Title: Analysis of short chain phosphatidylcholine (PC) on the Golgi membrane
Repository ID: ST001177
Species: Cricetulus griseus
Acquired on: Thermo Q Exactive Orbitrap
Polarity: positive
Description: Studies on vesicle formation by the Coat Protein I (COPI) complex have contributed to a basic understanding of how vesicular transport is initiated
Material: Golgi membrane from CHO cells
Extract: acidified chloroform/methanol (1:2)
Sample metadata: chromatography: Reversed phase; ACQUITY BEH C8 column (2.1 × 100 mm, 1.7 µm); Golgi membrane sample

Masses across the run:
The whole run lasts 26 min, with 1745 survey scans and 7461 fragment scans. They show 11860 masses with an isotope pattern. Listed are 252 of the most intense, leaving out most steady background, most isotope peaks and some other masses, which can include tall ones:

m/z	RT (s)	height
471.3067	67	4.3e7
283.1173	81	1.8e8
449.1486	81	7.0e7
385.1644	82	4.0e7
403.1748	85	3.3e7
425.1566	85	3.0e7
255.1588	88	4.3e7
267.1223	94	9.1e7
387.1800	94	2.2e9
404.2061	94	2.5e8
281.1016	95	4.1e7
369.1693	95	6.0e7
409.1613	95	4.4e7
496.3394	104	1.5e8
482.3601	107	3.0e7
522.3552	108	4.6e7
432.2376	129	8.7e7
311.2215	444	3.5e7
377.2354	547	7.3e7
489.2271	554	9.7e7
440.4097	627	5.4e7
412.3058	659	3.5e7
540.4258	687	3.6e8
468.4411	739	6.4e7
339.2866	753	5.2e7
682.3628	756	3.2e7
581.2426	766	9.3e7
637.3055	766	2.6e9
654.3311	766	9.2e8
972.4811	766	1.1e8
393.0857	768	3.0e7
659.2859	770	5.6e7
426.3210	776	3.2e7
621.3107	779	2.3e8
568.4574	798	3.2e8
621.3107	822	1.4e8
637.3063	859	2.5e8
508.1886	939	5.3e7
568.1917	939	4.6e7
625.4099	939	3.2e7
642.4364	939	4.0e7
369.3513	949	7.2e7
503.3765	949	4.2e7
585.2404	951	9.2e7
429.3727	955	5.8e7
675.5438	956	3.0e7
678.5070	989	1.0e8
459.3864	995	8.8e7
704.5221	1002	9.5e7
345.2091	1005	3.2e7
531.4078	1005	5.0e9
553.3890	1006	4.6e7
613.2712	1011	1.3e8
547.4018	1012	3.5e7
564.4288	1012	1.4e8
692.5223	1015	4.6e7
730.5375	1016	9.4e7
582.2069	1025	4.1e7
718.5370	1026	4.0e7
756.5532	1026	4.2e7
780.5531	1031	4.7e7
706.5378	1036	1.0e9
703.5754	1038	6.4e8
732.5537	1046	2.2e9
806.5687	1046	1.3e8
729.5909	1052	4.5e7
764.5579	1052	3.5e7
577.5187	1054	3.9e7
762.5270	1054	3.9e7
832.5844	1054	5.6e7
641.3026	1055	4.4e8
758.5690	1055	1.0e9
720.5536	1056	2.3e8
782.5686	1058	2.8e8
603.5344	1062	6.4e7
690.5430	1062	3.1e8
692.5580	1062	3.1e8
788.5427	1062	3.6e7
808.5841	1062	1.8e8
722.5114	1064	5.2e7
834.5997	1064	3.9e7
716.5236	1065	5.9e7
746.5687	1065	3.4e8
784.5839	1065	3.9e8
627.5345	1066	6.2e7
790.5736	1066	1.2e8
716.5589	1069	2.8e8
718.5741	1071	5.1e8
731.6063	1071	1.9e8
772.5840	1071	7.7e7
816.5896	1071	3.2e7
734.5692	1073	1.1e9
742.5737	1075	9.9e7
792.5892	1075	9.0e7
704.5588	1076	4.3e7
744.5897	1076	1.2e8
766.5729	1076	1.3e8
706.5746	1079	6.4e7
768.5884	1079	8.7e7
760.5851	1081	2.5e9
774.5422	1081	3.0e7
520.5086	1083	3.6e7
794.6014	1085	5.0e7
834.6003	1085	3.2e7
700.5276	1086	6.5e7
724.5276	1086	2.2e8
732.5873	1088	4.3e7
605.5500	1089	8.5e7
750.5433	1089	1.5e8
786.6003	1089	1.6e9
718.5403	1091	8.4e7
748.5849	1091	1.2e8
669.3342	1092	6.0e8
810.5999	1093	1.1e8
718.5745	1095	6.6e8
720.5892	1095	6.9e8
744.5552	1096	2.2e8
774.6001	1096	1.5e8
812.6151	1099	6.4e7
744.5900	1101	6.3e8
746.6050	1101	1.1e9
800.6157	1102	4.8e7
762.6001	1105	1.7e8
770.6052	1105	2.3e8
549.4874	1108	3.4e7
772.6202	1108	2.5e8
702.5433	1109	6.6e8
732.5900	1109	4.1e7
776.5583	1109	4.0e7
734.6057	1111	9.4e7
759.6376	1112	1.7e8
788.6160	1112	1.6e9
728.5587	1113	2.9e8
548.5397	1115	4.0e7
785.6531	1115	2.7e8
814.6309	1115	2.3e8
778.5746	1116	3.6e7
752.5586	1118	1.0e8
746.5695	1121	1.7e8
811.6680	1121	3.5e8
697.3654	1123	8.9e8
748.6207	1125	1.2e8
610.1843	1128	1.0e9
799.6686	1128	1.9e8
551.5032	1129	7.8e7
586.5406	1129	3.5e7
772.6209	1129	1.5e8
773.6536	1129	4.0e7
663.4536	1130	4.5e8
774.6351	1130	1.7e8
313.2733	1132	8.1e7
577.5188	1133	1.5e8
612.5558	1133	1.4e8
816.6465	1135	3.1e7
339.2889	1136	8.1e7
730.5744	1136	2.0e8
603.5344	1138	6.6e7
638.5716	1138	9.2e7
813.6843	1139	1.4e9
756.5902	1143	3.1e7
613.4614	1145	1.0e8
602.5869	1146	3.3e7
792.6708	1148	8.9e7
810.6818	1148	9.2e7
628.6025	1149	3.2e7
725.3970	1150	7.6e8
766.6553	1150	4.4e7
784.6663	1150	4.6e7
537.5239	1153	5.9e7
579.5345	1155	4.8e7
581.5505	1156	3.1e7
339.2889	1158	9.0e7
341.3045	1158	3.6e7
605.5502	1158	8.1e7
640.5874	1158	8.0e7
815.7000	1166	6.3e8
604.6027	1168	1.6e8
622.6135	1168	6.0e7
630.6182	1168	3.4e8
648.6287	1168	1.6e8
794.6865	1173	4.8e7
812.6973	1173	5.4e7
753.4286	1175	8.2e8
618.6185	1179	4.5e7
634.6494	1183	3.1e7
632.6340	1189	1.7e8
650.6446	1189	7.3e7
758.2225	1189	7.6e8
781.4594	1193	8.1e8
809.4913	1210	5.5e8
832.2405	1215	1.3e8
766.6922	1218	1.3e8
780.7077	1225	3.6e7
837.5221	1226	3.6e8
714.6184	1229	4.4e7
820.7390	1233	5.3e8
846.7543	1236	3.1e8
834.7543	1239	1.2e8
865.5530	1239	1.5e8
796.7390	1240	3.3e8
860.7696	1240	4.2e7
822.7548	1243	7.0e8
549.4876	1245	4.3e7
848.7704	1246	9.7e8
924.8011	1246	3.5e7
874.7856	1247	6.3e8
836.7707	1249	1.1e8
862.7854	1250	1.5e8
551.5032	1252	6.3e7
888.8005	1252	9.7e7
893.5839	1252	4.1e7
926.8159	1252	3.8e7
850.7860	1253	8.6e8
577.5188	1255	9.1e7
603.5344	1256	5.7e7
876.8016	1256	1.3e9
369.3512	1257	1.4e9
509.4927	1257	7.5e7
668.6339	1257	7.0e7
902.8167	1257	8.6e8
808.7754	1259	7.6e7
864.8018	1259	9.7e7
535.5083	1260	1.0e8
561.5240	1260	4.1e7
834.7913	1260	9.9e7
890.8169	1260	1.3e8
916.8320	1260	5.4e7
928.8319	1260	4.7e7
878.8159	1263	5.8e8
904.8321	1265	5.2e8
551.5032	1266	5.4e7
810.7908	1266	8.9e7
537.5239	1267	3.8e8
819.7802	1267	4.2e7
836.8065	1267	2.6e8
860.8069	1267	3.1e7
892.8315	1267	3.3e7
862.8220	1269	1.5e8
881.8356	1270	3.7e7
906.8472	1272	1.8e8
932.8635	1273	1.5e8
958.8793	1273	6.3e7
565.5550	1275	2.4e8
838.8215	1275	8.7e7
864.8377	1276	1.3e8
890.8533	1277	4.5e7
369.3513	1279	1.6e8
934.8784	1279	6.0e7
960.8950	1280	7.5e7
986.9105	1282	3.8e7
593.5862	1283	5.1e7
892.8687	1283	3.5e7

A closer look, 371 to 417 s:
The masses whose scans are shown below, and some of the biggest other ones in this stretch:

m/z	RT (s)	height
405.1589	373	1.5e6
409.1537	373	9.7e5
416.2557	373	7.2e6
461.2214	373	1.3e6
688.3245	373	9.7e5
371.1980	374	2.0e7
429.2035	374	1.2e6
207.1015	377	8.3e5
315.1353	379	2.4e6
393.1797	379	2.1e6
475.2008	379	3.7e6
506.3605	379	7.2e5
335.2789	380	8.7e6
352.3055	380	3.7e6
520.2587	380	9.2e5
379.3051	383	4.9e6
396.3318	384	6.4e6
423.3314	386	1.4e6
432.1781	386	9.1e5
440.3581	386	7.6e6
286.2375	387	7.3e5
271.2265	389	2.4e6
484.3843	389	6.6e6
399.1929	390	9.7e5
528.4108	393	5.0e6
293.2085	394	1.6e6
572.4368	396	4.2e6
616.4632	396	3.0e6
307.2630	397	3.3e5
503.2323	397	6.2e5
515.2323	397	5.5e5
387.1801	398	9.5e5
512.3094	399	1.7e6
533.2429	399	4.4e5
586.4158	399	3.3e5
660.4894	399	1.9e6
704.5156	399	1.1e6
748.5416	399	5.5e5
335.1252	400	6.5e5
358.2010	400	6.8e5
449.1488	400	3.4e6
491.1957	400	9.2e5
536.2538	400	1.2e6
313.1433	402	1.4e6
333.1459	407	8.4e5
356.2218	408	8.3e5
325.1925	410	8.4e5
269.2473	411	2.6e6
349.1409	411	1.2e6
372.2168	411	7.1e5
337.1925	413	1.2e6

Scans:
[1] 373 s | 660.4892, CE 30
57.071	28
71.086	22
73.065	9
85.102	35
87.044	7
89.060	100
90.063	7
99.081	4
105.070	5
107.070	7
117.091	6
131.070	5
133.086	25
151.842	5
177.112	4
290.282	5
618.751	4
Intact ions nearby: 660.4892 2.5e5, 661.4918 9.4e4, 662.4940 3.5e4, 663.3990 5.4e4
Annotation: [M+NH4]+ of C32H66O12; a weak lead is CCCCCCCCCCOCCOCCOCCOCCOCCOCCOCCOCCOCCOCCOCCO or something close to it.
Assigned peaks:
m/z 177.112 C8H17O4+
m/z 133.086 C6H13O3+
m/z 131.070 C6H11O3+
m/z 117.091 C6H13O2+
m/z 107.070 C4H11O3+
m/z 105.070 C8H9+
m/z 99.081 C6H11O+
m/z 89.060 C4H9O2+
m/z 87.044 C4H7O2+
m/z 85.102 C6H13+
m/z 73.065 C4H9O+
m/z 71.086 C5H11+
m/z 57.071 C4H9+

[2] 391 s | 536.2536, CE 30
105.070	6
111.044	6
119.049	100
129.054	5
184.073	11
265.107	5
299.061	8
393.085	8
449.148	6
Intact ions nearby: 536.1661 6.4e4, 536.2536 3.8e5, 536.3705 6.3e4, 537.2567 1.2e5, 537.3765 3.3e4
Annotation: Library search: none. Formula: undetermined. Small ions: 111.044 C6H7O2+, 105.070 C8H9+.

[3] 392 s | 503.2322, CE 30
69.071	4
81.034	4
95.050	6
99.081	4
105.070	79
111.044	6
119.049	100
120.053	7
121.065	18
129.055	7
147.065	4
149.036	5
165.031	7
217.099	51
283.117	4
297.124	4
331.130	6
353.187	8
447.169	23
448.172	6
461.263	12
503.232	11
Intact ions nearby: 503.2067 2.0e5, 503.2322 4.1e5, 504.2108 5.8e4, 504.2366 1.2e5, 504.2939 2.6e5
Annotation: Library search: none. Formula: undetermined. Small ions: 129.055 C6H9O3+, 121.065 C8H9O+, 111.044 C6H7O2+, 105.070 C8H9+, 95.050 C6H7O+.

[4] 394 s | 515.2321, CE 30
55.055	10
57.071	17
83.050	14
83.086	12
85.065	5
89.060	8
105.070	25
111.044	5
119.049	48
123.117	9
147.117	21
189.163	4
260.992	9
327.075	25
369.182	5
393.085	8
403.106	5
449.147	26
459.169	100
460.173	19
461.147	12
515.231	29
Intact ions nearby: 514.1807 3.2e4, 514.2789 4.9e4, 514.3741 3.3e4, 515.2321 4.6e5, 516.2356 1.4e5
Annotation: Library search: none. Formula: undetermined. Small ions: 147.117 C11H15+, 111.044 C6H7O2+, 105.070 C8H9+, 89.060 C4H9O2+, 83.086 C6H11+, 83.050 C5H7O+.

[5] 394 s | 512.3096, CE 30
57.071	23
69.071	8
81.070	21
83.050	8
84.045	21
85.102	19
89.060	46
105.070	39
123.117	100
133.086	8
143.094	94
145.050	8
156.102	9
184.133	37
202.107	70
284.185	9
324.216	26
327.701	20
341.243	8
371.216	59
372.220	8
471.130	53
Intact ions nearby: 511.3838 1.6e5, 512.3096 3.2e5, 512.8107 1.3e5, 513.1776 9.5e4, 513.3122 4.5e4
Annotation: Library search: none. Formula: undetermined. Small ions: 105.070 C8H9+, 89.060 C4H9O2+, 85.102 C6H13+, 84.045 C4H6NO+, 83.050 C5H7O+, 81.070 C6H9+, 69.071 C5H9+.

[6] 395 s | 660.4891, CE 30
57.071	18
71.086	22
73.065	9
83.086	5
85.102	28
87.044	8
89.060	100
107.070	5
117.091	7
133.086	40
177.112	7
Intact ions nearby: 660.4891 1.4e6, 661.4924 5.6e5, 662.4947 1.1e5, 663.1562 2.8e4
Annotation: [M+NH4]+ of C32H66O12; a weak lead is CCCCCCCCCCOCCOCCOCCOCCOCCOCCOCCOCCOCCOCCOCCO or something close to it.
Assigned peaks:
m/z 177.112 C8H17O4+
m/z 133.086 C6H13O3+
m/z 117.091 C6H13O2+
m/z 107.070 C4H11O3+
m/z 89.060 C4H9O2+
m/z 87.044 C4H7O2+
m/z 85.102 C6H13+
m/z 83.086 C6H11+
m/z 73.065 C4H9O+
m/z 71.086 C5H11+
m/z 57.071 C4H9+

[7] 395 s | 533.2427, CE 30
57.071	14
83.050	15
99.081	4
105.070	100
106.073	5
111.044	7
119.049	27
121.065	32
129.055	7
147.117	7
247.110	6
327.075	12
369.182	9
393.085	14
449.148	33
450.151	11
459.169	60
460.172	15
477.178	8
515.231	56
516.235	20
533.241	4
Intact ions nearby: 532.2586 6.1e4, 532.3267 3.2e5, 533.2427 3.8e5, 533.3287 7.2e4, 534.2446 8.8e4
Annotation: C27H30FN8O3+ fits the precursor's mass; [M+H]+ of C27H29FN8O3. Structure not assigned.
Assigned peaks:
m/z 533.241 C27H30FN8O3+ (precursor)
m/z 515.231 C27H28FN8O2+ (H2O lost)
m/z 477.178 C23H22FN8O3+ (C4H8 lost)
m/z 459.169 C23H20FN8O2+ (C4H10O lost)
m/z 449.148 C21H18FN8O3+ (C6H12 lost)
m/z 393.085 C17H10FN8O3+ (C10H20 lost)
m/z 369.182 C22H21N6+ (C5H9FN2O3 lost)
m/z 247.110 C11H12FN6+
m/z 147.117 C11H15+
m/z 129.055 C6H9O3+
m/z 121.065 C8H9O+
m/z 119.049 C8H7O+
m/z 111.044 C6H7O2+
m/z 105.070 C8H9+
m/z 99.081 C6H11O+
m/z 83.050 C5H7O+
m/z 57.071 C4H9+

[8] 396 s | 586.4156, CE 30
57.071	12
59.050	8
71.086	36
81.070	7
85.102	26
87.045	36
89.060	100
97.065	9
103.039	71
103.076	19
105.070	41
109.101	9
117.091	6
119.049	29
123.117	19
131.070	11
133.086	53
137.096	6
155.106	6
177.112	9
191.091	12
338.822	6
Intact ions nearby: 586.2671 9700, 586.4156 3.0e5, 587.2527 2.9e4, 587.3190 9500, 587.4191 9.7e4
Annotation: [M+NH4]+ of C28H56O11; a weak lead is CCCCCCCCCCOCCOCCOCCOCCOCCOCCOCCOCCOCC(=O)O or something close to it. Class: Carboxylic acids and derivatives.
Assigned peaks:
m/z 191.091 C8H15O5+
m/z 177.112 C8H17O4+
m/z 155.106 C9H15O2+
m/z 137.096 C9H13O+
m/z 133.086 C6H13O3+
m/z 131.070 C6H11O3+
m/z 119.049 C8H7O+
m/z 117.091 C6H13O2+
m/z 109.101 C8H13+
m/z 105.070 C8H9+
m/z 103.076 C5H11O2+
m/z 103.039 C4H7O3+
m/z 97.065 C6H9O+
m/z 89.060 C4H9O2+
m/z 87.045 C4H7O2+
m/z 85.102 C6H13+
m/z 81.070 C6H9+
m/z 71.086 C5H11+
m/z 59.050 C3H7O+
m/z 57.071 C4H9+

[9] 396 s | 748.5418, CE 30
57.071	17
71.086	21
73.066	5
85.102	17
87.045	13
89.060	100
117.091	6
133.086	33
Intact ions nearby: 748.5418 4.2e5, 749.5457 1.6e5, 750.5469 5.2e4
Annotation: [M+NH4]+ of C36H74O14; a weak lead is CCCCCCCCCCOCCOCCOCCOCCOCCOCCOCCOCCOCCOCCOCCOCCOCCO or something close to it. Class: Organooxygen compounds.
Assigned peaks:
m/z 133.086 C6H13O3+
m/z 117.091 C6H13O2+
m/z 89.060 C4H9O2+
m/z 87.045 C4H7O2+
m/z 85.102 C6H13+
m/z 73.066 C4H9O+
m/z 71.086 C5H11+
m/z 57.071 C4H9+

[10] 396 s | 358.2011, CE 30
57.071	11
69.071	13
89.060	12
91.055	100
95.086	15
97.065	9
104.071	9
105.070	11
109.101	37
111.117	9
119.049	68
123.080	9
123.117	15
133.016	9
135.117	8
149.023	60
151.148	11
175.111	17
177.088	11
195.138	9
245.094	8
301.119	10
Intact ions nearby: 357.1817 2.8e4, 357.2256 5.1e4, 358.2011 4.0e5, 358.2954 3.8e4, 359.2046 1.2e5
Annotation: Likely formula C21H24O4 ([M+NH4]+, ion C21H28NO4+).
Assigned peaks:
m/z 195.138 C12H19O2+ (C9H9NO2 lost)
m/z 175.111 C12H15O+ (C9H13NO3 lost)
m/z 151.148 C11H19+
m/z 149.023 C8H5O3+
m/z 135.117 C10H15+
m/z 123.080 C8H11O+
m/z 119.049 C8H7O+
m/z 111.117 C8H15+
m/z 109.101 C8H13+
m/z 105.070 C8H9+
m/z 97.065 C6H9O+
m/z 95.086 C7H11+
m/z 91.055 C7H7+
m/z 69.071 C5H9+
m/z 57.071 C4H9+
Chance of each structure for C21H24O4 [M+NH4]+:
Bisphenol A diglycidyl ether, CC(C)(c1ccc(OCC2CO2)cc1)c1ccc(OCC2CO2)cc1 0.46
not listed 0.54

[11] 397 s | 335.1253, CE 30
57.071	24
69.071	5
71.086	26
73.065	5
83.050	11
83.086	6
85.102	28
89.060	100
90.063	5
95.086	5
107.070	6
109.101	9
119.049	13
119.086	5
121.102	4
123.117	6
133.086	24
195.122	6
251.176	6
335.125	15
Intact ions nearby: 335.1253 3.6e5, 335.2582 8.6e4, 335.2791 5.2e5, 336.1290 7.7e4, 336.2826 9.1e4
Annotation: Likely Benzyl butyl phthalate, CCCCOC(=O)c1ccccc1C(=O)OCc1ccccc1 or a close isomer (C19H20O4, [M+Na]+). Class: Benzene and substituted derivatives. Another ion of the same compound would help confirm this. The spectrum may be mixed.
Assigned peaks:
m/z 335.125 C19H20NaO4+ (precursor)
m/z 121.102 C9H13+
m/z 119.086 C9H11+
m/z 119.049 C8H7O+
m/z 109.101 C8H13+
m/z 107.070 C4H11O3+
m/z 95.086 C7H11+
m/z 85.102 C6H13+
m/z 83.086 C6H11+
m/z 83.050 C5H7O+
m/z 73.065 C4H9O+
m/z 71.086 C5H11+
m/z 69.071 C5H9+
m/z 57.071 C4H9+

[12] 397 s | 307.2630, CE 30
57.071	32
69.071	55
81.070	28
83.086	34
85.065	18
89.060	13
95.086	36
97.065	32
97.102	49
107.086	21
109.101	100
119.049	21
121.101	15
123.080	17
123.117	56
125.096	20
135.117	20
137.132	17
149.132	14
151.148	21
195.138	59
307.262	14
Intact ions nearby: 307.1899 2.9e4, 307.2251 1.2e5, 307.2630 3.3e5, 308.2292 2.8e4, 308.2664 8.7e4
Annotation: Likely formula C20H34O2 ([M+H]+, ion C20H35O2+).
Assigned peaks:
m/z 307.262 C20H35O2+ (precursor)
m/z 195.138 C12H19O2+ (C8H16 lost)
m/z 151.148 C11H19+ (C9H16O2 lost)
m/z 149.132 C11H17+ (C9H18O2 lost)
m/z 137.132 C10H17+ (C10H18O2 lost)
m/z 135.117 C10H15+ (C10H20O2 lost)
m/z 125.096 C8H13O+ (C12H22O lost)
m/z 123.080 C8H11O+ (C12H24O lost)
m/z 121.101 C9H13+ (C11H22O2 lost)
m/z 119.049 C8H7O+
m/z 109.101 C8H13+ (C12H22O2 lost)
m/z 107.086 C8H11+
m/z 97.102 C7H13+
m/z 97.065 C6H9O+
m/z 95.086 C7H11+
m/z 85.065 C5H9O+
m/z 83.086 C6H11+
m/z 81.070 C6H9+
m/z 69.071 C5H9+
m/z 57.071 C4H9+

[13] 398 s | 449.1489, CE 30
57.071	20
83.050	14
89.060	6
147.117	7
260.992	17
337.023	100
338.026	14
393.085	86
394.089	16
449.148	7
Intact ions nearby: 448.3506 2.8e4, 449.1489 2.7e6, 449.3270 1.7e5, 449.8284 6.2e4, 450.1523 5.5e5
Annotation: Tentative composition C19H31O8P2+.

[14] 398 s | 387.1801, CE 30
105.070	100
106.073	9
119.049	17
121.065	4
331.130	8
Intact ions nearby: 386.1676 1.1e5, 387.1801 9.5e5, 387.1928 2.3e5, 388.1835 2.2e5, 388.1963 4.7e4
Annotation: [M+H]+ of C22H26O6; a weak lead is Cc1ccc(C2OC3COC(c4ccc(C)cc4)OC3C(C(O)CO)O2)cc1 or something close to it.
Assigned peaks:
m/z 121.065 C8H9O+
m/z 119.049 C8H7O+
m/z 105.070 C8H9+
Chance of each structure for C22H26O6 [M+H]+:
Cc1ccc(C2OC3COC(c4ccc(C)cc4)OC3C(C(O)CO)O2)cc1 0.31
Cc1ccc(C2OCC(C3OC(c4ccc(C)cc4)OC3C(O)CO)O2)cc1 0.05
Cc1ccc(C2OCC(C(O)C(O)C3COC(c4ccc(C)cc4)O3)O2)cc1 0.04
not listed 0.60

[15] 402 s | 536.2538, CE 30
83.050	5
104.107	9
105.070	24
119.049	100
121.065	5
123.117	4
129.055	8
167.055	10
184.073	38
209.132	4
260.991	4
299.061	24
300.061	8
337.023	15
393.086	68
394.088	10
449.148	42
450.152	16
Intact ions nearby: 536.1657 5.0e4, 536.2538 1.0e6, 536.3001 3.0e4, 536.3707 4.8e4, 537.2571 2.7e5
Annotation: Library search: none. Formula: undetermined. Small ions: 129.055 C6H9O3+, 105.070 C8H9+, 104.107 C5H14NO+.

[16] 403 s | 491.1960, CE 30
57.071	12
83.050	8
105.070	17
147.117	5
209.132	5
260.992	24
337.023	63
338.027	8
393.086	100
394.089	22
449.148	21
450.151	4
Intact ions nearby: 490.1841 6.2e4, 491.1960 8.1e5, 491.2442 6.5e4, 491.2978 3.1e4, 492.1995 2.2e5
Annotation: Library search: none. Ranked ion formulas (unconfirmed): C22H35O10S+ 0.10. Small ions: 147.117 C11H15+, 105.070 C8H9+, 83.050 C5H7O+.

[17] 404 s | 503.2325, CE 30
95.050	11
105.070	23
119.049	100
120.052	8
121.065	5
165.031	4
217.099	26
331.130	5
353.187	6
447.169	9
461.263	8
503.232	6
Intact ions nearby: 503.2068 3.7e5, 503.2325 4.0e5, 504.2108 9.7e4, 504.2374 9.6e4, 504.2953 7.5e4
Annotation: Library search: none. Ranked ion formulas (unconfirmed): C24H41O7P2+ 0.70. Under C24H41O7P2+: assigned product ions: 447.169 C20H33O7P2+, 353.187 C19H30O4P+, 217.099 C10H18O3P+, 165.031 C5H10O4P+, 121.065 C8H9O+, 119.049 C8H7O+, 105.070 C8H9+, 95.050 C6H7O+. The spectrum may be mixed.

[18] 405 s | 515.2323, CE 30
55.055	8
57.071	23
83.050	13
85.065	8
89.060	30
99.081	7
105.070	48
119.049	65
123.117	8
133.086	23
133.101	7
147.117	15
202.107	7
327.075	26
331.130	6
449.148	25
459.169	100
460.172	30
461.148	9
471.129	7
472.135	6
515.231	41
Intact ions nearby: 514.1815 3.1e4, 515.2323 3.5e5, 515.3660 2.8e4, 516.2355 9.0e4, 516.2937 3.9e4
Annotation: Appears at about the same time as scan 7, and together they fit one molecule, C27H29FN8O3, as [M+H]+ there and [M+H-H2O]+ here. From this scan alone: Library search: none. Formula: undetermined. Mass differences fit C4H8 to 459.169. Small ions: 147.117 C11H15+, 133.101 C10H13+, 133.086 C6H13O3+, 105.070 C8H9+, 99.081 C6H11O+, 89.060 C4H9O2+, 85.065 C5H9O+, 83.050 C5H7O+.

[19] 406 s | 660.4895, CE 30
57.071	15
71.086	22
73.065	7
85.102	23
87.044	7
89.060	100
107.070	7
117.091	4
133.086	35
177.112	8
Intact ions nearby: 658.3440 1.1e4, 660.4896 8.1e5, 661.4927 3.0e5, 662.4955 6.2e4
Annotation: [M+NH4]+ of C32H66O12; a weak lead is CCCCCCCCCCOCCOCCOCCOCCOCCOCCOCCOCCOCCOCCOCCO or something close to it. Class: Organooxygen compounds.
Assigned peaks:
m/z 177.112 C8H17O4+
m/z 133.086 C6H13O3+
m/z 117.091 C6H13O2+
m/z 107.070 C4H11O3+
m/z 89.060 C4H9O2+
m/z 87.044 C4H7O2+
m/z 85.102 C6H13+
m/z 73.065 C4H9O+
m/z 71.086 C5H11+
m/z 57.071 C4H9+

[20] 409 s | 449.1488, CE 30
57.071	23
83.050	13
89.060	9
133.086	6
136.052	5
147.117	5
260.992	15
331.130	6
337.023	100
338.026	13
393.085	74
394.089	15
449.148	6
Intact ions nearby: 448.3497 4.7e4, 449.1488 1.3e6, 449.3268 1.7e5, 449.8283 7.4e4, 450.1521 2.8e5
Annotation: Tentative composition C19H31O8P2+.

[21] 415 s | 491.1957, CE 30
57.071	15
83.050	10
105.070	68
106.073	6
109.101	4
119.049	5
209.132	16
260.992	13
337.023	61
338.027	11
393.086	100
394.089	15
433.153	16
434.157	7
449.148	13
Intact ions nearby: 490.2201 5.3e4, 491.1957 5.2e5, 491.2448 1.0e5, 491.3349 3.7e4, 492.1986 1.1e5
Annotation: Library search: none. Formula: undetermined. Small ions: 105.070 C8H9+, 83.050 C5H7O+.

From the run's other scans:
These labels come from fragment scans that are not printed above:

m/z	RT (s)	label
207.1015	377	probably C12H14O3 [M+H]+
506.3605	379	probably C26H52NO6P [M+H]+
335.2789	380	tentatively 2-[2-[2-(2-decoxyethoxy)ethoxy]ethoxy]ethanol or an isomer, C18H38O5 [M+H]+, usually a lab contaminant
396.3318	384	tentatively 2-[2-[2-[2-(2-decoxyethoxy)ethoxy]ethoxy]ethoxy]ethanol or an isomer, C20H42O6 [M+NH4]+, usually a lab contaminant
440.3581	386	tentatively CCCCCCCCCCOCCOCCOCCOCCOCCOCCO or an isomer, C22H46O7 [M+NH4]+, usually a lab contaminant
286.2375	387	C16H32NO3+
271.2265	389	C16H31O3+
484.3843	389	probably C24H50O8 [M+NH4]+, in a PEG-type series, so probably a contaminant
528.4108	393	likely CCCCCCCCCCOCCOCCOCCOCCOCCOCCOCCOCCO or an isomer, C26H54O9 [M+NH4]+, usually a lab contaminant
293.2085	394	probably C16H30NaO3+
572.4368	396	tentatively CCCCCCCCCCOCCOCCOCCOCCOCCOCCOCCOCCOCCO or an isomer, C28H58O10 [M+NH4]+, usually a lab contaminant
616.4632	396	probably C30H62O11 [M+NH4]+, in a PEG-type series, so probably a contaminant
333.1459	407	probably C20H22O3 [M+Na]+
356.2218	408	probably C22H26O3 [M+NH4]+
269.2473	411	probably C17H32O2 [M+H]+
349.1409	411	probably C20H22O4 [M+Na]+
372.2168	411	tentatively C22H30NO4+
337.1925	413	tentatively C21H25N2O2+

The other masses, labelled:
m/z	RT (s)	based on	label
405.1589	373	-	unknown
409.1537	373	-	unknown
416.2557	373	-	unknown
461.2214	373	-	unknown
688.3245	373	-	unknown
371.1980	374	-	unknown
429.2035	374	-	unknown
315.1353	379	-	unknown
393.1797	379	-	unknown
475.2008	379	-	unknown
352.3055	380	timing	probably [M+NH4]+ of the molecule that gives 335.2789 (C18H38O5), usually a lab contaminant
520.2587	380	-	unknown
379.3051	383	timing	probably [M+H]+ of the molecule that gives 396.3318 (C20H42O6), usually a lab contaminant
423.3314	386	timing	probably [M+H]+ of the molecule that gives 440.3581 (tentatively CCCCCCCCCCOCCOCCOCCOCCOCCOCCO or an isomer), usually a lab contaminant
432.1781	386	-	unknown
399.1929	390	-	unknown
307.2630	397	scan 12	probably C20H34O2 [M+H]+
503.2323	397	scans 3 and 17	unknown
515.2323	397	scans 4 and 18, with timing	probably [M+H-H2O]+ of the molecule that gives 533.2429 (C27H29FN8O3)
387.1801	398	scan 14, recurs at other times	tentatively Cc1ccc(C2OC3COC(c4ccc(C)cc4)OC3C(C(O)CO)O2)cc1 or an isomer, C22H26O6 [M+H]+ (perhaps background, or a peak's tail)
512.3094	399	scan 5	unknown
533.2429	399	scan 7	probably C27H29FN8O3 [M+H]+
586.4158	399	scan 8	tentatively CCCCCCCCCCOCCOCCOCCOCCOCCOCCOCCOCCOCC(=O)O or an isomer, C28H56O11 [M+NH4]+, usually a lab contaminant
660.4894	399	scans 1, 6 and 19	tentatively CCCCCCCCCCOCCOCCOCCOCCOCCOCCOCCOCCOCCOCCOCCO or an isomer, C32H66O12 [M+NH4]+, usually a lab contaminant
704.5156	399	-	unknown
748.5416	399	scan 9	tentatively CCCCCCCCCCOCCOCCOCCOCCOCCOCCOCCOCCOCCOCCOCCOCCOCCO or an isomer, C36H74O14 [M+NH4]+, usually a lab contaminant
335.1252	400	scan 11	likely Benzyl butyl phthalate or an isomer, C19H20O4 [M+Na]+ (the spectrum may be mixed), usually a lab contaminant
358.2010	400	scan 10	probably C21H24O4 [M+NH4]+
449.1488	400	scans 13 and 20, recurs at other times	tentatively C19H31O8P2+ (perhaps background, or a peak's tail)
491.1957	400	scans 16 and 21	unknown
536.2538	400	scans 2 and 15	unknown
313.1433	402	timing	probably [M+H]+ of the molecule that gives 335.1252 (likely Benzyl butyl phthalate or an isomer), usually a lab contaminant
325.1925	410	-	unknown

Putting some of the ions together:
- At 380 s, 2 masses probably come from one molecule, tentatively 2-[2-[2-(2-decoxyethoxy)ethoxy]ethoxy]ethanol or an isomer (C18H38O5), usually a lab contaminant: 335.2789 [M+H]+ and 352.3055 [M+NH4]+.
- At 384 s, 2 masses probably come from one molecule, tentatively 2-[2-[2-[2-(2-decoxyethoxy)ethoxy]ethoxy]ethoxy]ethanol or an isomer (C20H42O6), usually a lab contaminant: 396.3318 [M+NH4]+ and 379.3051 [M+H]+.
- At 386 s, 2 masses probably come from one molecule, tentatively CCCCCCCCCCOCCOCCOCCOCCOCCOCCO or an isomer (C22H46O7), usually a lab contaminant: 440.3581 [M+NH4]+ and 423.3314 [M+H]+.
- At 399 s, 2 masses probably come from one molecule, C27H29FN8O3: 533.2429 [M+H]+ and 515.2323 [M+H-H2O]+.
- At 400 s, 2 masses probably come from one molecule, likely Benzyl butyl phthalate or an isomer (C19H20O4), usually a lab contaminant: 335.1252 [M+Na]+ and 313.1433 [M+H]+.